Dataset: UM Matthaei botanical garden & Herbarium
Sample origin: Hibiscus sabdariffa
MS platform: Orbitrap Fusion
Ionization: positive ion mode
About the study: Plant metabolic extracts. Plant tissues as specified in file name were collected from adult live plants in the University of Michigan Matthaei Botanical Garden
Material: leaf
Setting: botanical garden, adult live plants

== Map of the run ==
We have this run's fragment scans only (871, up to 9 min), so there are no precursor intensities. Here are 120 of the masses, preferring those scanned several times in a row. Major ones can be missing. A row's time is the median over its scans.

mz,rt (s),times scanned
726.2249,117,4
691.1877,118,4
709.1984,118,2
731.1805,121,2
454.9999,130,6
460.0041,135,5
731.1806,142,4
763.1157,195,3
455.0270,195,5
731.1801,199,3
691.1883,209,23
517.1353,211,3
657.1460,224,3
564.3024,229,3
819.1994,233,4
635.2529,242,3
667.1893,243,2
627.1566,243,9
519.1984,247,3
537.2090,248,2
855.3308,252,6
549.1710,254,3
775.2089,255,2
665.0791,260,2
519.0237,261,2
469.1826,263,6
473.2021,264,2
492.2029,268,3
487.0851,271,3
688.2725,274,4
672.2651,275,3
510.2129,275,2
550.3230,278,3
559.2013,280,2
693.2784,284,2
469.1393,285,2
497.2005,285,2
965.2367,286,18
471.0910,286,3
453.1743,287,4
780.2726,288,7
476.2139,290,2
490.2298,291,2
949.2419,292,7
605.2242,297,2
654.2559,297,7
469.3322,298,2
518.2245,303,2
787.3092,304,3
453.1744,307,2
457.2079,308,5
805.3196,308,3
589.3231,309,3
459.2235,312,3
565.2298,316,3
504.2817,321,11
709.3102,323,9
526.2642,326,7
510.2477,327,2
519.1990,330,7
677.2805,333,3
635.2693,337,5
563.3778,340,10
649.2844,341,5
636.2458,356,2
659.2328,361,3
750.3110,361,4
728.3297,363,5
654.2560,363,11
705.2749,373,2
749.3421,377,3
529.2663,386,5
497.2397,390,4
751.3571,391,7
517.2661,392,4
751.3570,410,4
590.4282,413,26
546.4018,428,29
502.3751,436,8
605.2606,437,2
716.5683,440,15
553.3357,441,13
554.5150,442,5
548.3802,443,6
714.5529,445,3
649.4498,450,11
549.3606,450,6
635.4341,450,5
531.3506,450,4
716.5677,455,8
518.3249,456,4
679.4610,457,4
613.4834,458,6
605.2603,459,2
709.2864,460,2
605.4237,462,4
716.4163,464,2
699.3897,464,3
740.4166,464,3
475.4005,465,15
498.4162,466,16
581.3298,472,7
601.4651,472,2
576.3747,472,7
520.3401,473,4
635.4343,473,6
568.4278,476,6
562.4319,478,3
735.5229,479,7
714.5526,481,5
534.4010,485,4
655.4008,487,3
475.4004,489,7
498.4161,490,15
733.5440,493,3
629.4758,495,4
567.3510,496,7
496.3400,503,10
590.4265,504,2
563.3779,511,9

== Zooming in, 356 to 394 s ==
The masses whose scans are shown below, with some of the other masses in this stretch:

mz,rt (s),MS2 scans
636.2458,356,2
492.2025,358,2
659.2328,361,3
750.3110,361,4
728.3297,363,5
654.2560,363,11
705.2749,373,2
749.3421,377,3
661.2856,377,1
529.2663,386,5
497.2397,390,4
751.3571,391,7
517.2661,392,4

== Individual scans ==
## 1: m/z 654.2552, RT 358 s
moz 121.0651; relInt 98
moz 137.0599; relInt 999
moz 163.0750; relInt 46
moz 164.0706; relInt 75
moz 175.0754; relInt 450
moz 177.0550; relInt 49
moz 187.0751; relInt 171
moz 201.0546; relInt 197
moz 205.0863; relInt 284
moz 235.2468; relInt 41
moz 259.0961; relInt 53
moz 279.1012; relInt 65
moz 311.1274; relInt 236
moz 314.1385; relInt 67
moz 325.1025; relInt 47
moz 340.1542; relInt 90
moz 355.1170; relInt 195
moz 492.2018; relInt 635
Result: Ion formula probably C34H40NO12+.
Annotated peaks:
  492.2018 = C28H30NO7+ loss of C6H10O5
  355.1170 = C20H19O6+
  340.1542 = C20H22NO4+
  314.1385 = C18H20NO4+
  311.1274 = C19H19O4+
  279.1012 = C18H15O3+
  259.0961 = C15H15O4+
  205.0863 = C12H13O3+
  201.0546 = C12H9O3+
  187.0751 = C12H11O2+
  177.0550 = C10H9O3+
  175.0754 = C11H11O2+
  164.0706 = C9H10NO2+
  163.0750 = C10H11O2+
  137.0599 = C8H9O2+
  121.0651 = C8H9O+

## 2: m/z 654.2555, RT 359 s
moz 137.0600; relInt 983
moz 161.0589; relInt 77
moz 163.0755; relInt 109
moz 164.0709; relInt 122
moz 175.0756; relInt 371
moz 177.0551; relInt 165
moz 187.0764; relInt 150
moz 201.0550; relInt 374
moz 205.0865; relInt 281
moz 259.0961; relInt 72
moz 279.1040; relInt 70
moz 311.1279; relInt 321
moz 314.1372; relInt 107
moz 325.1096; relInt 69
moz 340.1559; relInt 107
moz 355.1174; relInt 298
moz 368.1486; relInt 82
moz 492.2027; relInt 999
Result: Ion formula probably C34H40NO12+.
Annotated peaks:
  492.2027 = C28H30NO7+ loss of C6H10O5
  368.1486 = C21H22NO5+
  355.1174 = C20H19O6+
  340.1559 = C20H22NO4+
  314.1372 = C15H22O7+•
  311.1279 = C19H19O4+
  259.0961 = C15H15O4+
  205.0865 = C12H13O3+
  201.0550 = C12H9O3+
  187.0764 = C12H11O2+
  177.0551 = C10H9O3+
  175.0756 = C11H11O2+
  164.0709 = C9H10NO2+
  163.0755 = C10H11O2+
  161.0589 = C10H9O2+
  137.0600 = C8H9O2+

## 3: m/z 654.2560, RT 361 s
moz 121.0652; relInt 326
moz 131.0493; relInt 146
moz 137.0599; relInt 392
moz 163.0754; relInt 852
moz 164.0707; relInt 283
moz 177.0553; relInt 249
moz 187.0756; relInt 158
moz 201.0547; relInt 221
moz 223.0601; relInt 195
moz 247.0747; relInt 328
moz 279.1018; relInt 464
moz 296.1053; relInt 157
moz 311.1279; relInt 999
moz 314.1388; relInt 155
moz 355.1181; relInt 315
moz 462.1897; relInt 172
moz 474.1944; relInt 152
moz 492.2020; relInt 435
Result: Ion formula probably C34H40NO12+. A better scan would help confirm this.
Annotated peaks:
  492.2020 = C28H30NO7+ loss of C6H10O5
  462.1897 = C27H28NO6+ loss of C7H12O6
  355.1181 = C20H19O6+
  314.1388 = C18H20NO4+
  311.1279 = C19H19O4+
  296.1053 = C18H16O4+•
  279.1018 = C18H15O3+
  247.0747 = C17H11O2+
  223.0601 = C11H11O5+
  201.0547 = C12H9O3+
  187.0756 = C12H11O2+
  177.0553 = C10H9O3+
  164.0707 = C9H10NO2+
  163.0754 = C10H11O2+
  137.0599 = C8H9O2+
  131.0493 = C9H7O+
  121.0652 = C8H9O+

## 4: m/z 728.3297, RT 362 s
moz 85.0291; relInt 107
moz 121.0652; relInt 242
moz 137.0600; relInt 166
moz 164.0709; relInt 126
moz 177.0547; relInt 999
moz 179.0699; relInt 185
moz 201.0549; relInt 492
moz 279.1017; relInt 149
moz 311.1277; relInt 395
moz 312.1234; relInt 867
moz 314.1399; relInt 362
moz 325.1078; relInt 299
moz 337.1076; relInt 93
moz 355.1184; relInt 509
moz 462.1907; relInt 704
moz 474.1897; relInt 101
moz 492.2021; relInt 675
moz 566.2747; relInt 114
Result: Small ions: 121.0652 C8H9O+, 85.0291 C4H5O2+. Formula candidates: C38H50NO13+, score 0.17.

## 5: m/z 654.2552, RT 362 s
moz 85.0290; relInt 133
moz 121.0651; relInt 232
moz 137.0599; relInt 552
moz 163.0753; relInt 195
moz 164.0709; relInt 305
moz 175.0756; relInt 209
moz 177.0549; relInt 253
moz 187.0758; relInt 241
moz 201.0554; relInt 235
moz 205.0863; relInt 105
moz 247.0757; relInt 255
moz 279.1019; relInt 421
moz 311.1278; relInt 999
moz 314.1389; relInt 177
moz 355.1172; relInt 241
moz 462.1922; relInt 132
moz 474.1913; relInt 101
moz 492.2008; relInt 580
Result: Ion formula probably C34H40NO12+. A better scan would help confirm this.
Annotated peaks:
  492.2008 = C28H30NO7+ loss of C6H10O5
  474.1913 = C28H28NO6+ loss of C6H12O6
  462.1922 = C27H28NO6+ loss of C7H12O6
  355.1172 = C20H19O6+
  314.1389 = C18H20NO4+
  311.1278 = C19H19O4+
  279.1019 = C18H15O3+
  247.0757 = C17H11O2+
  205.0863 = C12H13O3+
  201.0554 = C12H9O3+
  187.0758 = C12H11O2+
  177.0549 = C10H9O3+
  175.0756 = C11H11O2+
  164.0709 = C9H10NO2+
  163.0753 = C10H11O2+
  137.0599 = C8H9O2+
  121.0651 = C8H9O+
  85.0290 = C4H5O2+

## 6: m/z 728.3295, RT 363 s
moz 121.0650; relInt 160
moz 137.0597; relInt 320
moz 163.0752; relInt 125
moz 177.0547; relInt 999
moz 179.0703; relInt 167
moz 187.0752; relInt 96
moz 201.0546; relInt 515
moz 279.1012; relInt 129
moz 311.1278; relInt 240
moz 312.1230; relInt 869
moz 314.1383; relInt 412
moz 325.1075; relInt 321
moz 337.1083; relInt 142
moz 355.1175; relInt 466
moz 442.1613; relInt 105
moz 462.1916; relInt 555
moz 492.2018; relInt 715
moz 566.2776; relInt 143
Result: Neutral losses: C6H10O5 to 566.2776. Small ions: 121.0650 C8H9O+. Formula candidates: C38H50NO13+, score 0.19.

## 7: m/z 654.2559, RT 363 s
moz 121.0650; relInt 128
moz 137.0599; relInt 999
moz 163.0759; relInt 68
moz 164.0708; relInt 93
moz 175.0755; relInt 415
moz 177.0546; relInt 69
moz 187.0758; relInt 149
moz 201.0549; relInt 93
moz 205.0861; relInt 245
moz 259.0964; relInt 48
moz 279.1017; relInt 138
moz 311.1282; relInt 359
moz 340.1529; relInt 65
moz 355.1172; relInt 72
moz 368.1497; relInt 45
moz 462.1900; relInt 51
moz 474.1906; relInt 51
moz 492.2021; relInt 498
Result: Ion formula probably C34H40NO12+.
Annotated peaks:
  492.2021 = C28H30NO7+ loss of C6H10O5
  474.1906 = C28H28NO6+ loss of C6H12O6
  462.1900 = C27H28NO6+ loss of C7H12O6
  368.1497 = C21H22NO5+
  355.1172 = C20H19O6+
  340.1529 = C20H22NO4+
  311.1282 = C19H19O4+
  279.1017 = C18H15O3+
  259.0964 = C15H15O4+
  205.0861 = C12H13O3+
  201.0549 = C12H9O3+
  187.0758 = C12H11O2+
  177.0546 = C10H9O3+
  175.0755 = C11H11O2+
  164.0708 = C9H10NO2+
  163.0759 = C10H11O2+
  137.0599 = C8H9O2+
  121.0650 = C8H9O+

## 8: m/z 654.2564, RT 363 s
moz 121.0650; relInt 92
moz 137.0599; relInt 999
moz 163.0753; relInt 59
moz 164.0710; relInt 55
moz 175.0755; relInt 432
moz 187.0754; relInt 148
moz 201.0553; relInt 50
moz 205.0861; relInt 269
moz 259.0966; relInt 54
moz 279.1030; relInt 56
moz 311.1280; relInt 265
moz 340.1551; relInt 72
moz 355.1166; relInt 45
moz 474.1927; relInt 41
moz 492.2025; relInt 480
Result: Ion formula probably C34H40NO12+.
Annotated peaks:
  492.2025 = C28H30NO7+ loss of C6H10O5
  474.1927 = C28H28NO6+ loss of C6H12O6
  355.1166 = C20H19O6+
  340.1551 = C20H22NO4+
  311.1280 = C19H19O4+
  279.1030 = C18H15O3+
  259.0966 = C15H15O4+
  205.0861 = C12H13O3+
  201.0553 = C12H9O3+
  187.0754 = C12H11O2+
  175.0755 = C11H11O2+
  164.0710 = C9H10NO2+
  163.0753 = C10H11O2+
  137.0599 = C8H9O2+
  121.0650 = C8H9O+

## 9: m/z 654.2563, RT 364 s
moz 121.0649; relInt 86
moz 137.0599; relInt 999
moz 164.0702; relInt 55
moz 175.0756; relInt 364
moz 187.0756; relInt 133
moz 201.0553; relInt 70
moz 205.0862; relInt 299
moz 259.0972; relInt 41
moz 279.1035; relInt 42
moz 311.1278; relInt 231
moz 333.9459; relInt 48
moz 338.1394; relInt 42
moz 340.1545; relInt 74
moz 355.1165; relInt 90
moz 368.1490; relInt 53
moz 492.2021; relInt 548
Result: Ion formula probably C34H40NO12+.
Annotated peaks:
  492.2021 = C28H30NO7+ loss of C6H10O5
  368.1490 = C21H22NO5+
  355.1165 = C20H19O6+
  340.1545 = C20H22NO4+
  338.1394 = C20H20NO4+
  311.1278 = C19H19O4+
  259.0972 = C15H15O4+
  205.0862 = C12H13O3+
  201.0553 = C12H9O3+
  187.0756 = C12H11O2+
  175.0756 = C11H11O2+
  164.0702 = C9H10NO2+
  137.0599 = C8H9O2+
  121.0649 = C8H9O+

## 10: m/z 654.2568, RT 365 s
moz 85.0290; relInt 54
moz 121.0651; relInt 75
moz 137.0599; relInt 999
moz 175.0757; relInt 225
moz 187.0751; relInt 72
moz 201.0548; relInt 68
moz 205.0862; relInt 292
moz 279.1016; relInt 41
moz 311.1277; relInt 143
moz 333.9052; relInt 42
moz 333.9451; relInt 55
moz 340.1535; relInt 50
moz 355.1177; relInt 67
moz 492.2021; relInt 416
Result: Ion formula probably C34H40NO12+.
Annotated peaks:
  492.2021 = C28H30NO7+ loss of C6H10O5
  355.1177 = C20H19O6+
  340.1535 = C20H22NO4+
  311.1277 = C19H19O4+
  279.1016 = C18H15O3+
  205.0862 = C12H13O3+
  201.0548 = C12H9O3+
  187.0751 = C12H11O2+
  175.0757 = C11H11O2+
  137.0599 = C8H9O2+
  121.0651 = C8H9O+
  85.0290 = C4H5O2+

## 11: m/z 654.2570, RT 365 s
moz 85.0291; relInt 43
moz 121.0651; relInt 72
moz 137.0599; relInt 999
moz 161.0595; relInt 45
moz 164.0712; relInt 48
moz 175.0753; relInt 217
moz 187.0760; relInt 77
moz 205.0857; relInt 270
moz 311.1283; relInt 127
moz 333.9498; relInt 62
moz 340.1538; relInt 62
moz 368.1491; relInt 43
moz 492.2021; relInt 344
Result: Ion formula probably C34H40NO12+.
Annotated peaks:
  492.2021 = C28H30NO7+ loss of C6H10O5
  368.1491 = C21H22NO5+
  340.1538 = C20H22NO4+
  311.1283 = C19H19O4+
  205.0857 = C12H13O3+
  187.0760 = C12H11O2+
  175.0753 = C11H11O2+
  164.0712 = C9H10NO2+
  161.0595 = C10H9O2+
  137.0599 = C8H9O2+
  121.0651 = C8H9O+
  85.0291 = C4H5O2+

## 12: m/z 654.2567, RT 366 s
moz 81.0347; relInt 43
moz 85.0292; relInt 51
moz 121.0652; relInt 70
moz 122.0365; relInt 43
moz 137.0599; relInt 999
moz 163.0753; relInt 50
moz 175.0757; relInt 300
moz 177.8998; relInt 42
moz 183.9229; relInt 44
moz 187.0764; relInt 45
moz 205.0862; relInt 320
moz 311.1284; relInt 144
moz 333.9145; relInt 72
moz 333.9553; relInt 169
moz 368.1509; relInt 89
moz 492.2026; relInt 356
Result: Ion formula probably C34H40NO12+.
Annotated peaks:
  492.2026 = C28H30NO7+ loss of C6H10O5
  368.1509 = C21H22NO5+
  311.1284 = C19H19O4+
  205.0862 = C12H13O3+
  187.0764 = C12H11O2+
  175.0757 = C11H11O2+
  163.0753 = C10H11O2+
  137.0599 = C8H9O2+
  121.0652 = C8H9O+
  85.0292 = C4H5O2+

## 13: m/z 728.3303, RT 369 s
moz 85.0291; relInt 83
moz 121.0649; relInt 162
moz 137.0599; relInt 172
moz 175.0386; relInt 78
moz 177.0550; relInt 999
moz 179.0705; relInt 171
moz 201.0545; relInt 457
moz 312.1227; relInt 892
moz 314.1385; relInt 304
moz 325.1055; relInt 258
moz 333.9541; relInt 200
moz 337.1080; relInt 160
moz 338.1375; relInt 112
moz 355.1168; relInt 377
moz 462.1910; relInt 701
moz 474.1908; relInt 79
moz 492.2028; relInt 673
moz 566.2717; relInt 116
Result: Small ions: 121.0649 C8H9O+, 85.0291 C4H5O2+.

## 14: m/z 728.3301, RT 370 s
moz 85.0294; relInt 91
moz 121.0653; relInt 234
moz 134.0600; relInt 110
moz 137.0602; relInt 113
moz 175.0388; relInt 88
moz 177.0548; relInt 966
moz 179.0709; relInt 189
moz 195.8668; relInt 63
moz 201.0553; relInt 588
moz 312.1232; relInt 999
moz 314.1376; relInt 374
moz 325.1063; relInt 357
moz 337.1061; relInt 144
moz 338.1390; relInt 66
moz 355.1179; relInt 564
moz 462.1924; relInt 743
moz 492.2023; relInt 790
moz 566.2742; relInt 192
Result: Small ions: 121.0653 C8H9O+. Formula candidates: C38H50NO13+, score 0.14.

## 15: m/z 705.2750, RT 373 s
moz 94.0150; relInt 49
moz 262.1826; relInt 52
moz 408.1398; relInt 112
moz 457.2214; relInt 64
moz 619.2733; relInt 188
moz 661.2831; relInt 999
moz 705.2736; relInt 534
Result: Level 4: C38H34F2N8O4 | [M+H]+.
Annotated peaks:
  705.2736 = precursor
  661.2831 = C37H35F2N8O2+ loss of CO2
  457.2214 = C28H27F2N4+

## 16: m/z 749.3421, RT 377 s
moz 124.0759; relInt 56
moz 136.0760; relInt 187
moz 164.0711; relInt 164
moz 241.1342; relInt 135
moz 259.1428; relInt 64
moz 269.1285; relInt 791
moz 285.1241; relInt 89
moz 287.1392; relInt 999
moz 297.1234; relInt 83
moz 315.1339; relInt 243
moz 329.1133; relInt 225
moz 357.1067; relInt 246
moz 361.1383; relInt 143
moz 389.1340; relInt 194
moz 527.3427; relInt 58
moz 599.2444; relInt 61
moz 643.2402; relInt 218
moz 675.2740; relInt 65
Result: Small ions: 136.0760 C8H10NO+, 124.0759 C7H10NO+. Often a marker: 136.0760 (tyrosine immonium); isomers are possible.

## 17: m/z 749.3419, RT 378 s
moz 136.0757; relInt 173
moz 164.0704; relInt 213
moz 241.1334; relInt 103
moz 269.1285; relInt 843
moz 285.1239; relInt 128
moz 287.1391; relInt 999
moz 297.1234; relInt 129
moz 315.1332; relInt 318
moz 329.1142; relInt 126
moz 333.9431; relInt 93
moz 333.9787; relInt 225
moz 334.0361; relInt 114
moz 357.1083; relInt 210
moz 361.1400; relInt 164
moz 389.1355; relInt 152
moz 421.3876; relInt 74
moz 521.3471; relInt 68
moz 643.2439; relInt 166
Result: No annotation.

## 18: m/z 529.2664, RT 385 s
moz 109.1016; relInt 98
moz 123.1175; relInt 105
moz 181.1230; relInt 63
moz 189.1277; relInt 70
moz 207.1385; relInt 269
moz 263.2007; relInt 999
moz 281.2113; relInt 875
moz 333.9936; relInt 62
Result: Ion formula probably C26H41O11+. A better scan would help confirm this.
Annotated peaks:
  281.2113 = C17H29O3+
  263.2007 = C17H27O2+
  207.1385 = C13H19O2+
  189.1277 = C13H17O+
  181.1230 = C11H17O2+
  123.1175 = C9H15+
  109.1016 = C8H13+

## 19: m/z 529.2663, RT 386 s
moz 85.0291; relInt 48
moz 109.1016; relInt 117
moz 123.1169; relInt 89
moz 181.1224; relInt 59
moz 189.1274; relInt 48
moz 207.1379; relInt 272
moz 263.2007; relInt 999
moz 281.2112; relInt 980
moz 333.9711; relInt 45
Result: Ion formula probably C26H41O11+. A better scan would help confirm this.
Annotated peaks:
  281.2112 = C17H29O3+
  263.2007 = C17H27O2+
  207.1379 = C13H19O2+
  189.1274 = C13H17O+
  181.1224 = C11H17O2+
  123.1169 = C9H15+
  109.1016 = C8H13+
  85.0291 = C4H5O2+

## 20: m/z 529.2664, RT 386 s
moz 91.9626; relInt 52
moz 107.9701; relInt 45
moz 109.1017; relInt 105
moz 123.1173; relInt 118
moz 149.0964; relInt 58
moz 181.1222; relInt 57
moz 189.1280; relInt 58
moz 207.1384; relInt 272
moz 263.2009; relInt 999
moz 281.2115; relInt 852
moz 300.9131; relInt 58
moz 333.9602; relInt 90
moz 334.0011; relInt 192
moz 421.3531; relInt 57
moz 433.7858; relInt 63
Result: Ion formula probably C26H41O11+. A better scan would help confirm this.
Annotated peaks:
  281.2115 = C17H29O3+
  263.2009 = C17H27O2+
  207.1384 = C13H19O2+
  189.1280 = C13H17O+
  181.1222 = C11H17O2+
  149.0964 = C10H13O+
  123.1173 = C9H15+
  109.1017 = C8H13+

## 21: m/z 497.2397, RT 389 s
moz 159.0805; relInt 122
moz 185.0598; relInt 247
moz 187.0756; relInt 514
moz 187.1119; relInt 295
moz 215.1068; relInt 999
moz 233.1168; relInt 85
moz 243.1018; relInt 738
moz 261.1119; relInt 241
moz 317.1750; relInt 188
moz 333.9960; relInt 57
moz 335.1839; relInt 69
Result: Ion formula probably C25H37O10+.
Annotated peaks:
  335.1839 = C19H27O5+ loss of C6H10O5
  317.1750 = C19H25O4+ loss of C6H12O6
  261.1119 = C15H17O4+
  243.1018 = C15H15O3+
  233.1168 = C14H17O3+
  215.1068 = C14H15O2+
  187.1119 = C13H15O+
  187.0756 = C12H11O2+
  185.0598 = C12H9O2+
  159.0805 = C11H11O+

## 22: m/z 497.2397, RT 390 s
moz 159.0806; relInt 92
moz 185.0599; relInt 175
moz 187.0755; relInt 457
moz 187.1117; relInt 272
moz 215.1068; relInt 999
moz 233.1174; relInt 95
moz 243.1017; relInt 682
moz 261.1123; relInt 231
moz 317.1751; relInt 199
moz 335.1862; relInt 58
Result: Ion formula probably C25H37O10+.
Annotated peaks:
  335.1862 = C19H27O5+ loss of C6H10O5
  317.1751 = C19H25O4+ loss of C6H12O6
  261.1123 = C15H17O4+
  243.1017 = C15H15O3+
  233.1174 = C14H17O3+
  215.1068 = C14H15O2+
  187.1117 = C13H15O+
  187.0755 = C12H11O2+
  185.0599 = C12H9O2+
  159.0806 = C11H11O+

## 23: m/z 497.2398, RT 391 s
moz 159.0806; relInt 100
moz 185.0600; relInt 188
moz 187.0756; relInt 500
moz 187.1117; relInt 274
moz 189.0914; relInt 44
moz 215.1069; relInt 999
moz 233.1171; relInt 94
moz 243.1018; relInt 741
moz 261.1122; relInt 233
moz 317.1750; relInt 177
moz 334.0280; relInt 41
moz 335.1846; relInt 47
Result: Ion formula probably C25H37O10+.
Annotated peaks:
  335.1846 = C19H27O5+ loss of C6H10O5
  317.1750 = C19H25O4+ loss of C6H12O6
  261.1122 = C15H17O4+
  243.1018 = C15H15O3+
  233.1171 = C14H17O3+
  215.1069 = C14H15O2+
  189.0914 = C12H13O2+
  187.1117 = C13H15O+
  187.0756 = C12H11O2+
  185.0600 = C12H9O2+
  159.0806 = C11H11O+

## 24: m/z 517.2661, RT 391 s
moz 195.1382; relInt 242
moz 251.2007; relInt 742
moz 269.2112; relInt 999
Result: Ion formula probably C25H41O11+. Another ion of the same compound would help confirm this.
Annotated peaks:
  269.2112 = C16H29O3+
  251.2007 = C16H27O2+
  195.1382 = C12H19O2+

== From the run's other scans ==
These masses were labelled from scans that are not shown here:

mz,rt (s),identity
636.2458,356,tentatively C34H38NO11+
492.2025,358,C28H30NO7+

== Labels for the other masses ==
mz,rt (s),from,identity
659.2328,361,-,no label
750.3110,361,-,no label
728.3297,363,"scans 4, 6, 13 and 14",no label
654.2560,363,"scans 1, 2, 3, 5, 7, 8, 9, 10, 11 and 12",tentatively C34H40NO12+
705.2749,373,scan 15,probably C38H34F2N8O4 [M+H]+
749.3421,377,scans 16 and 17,no label
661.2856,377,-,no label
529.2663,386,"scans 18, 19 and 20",tentatively C26H41O11+
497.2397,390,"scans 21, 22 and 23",tentatively C25H37O10+
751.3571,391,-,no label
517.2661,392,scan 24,tentatively C25H41O11+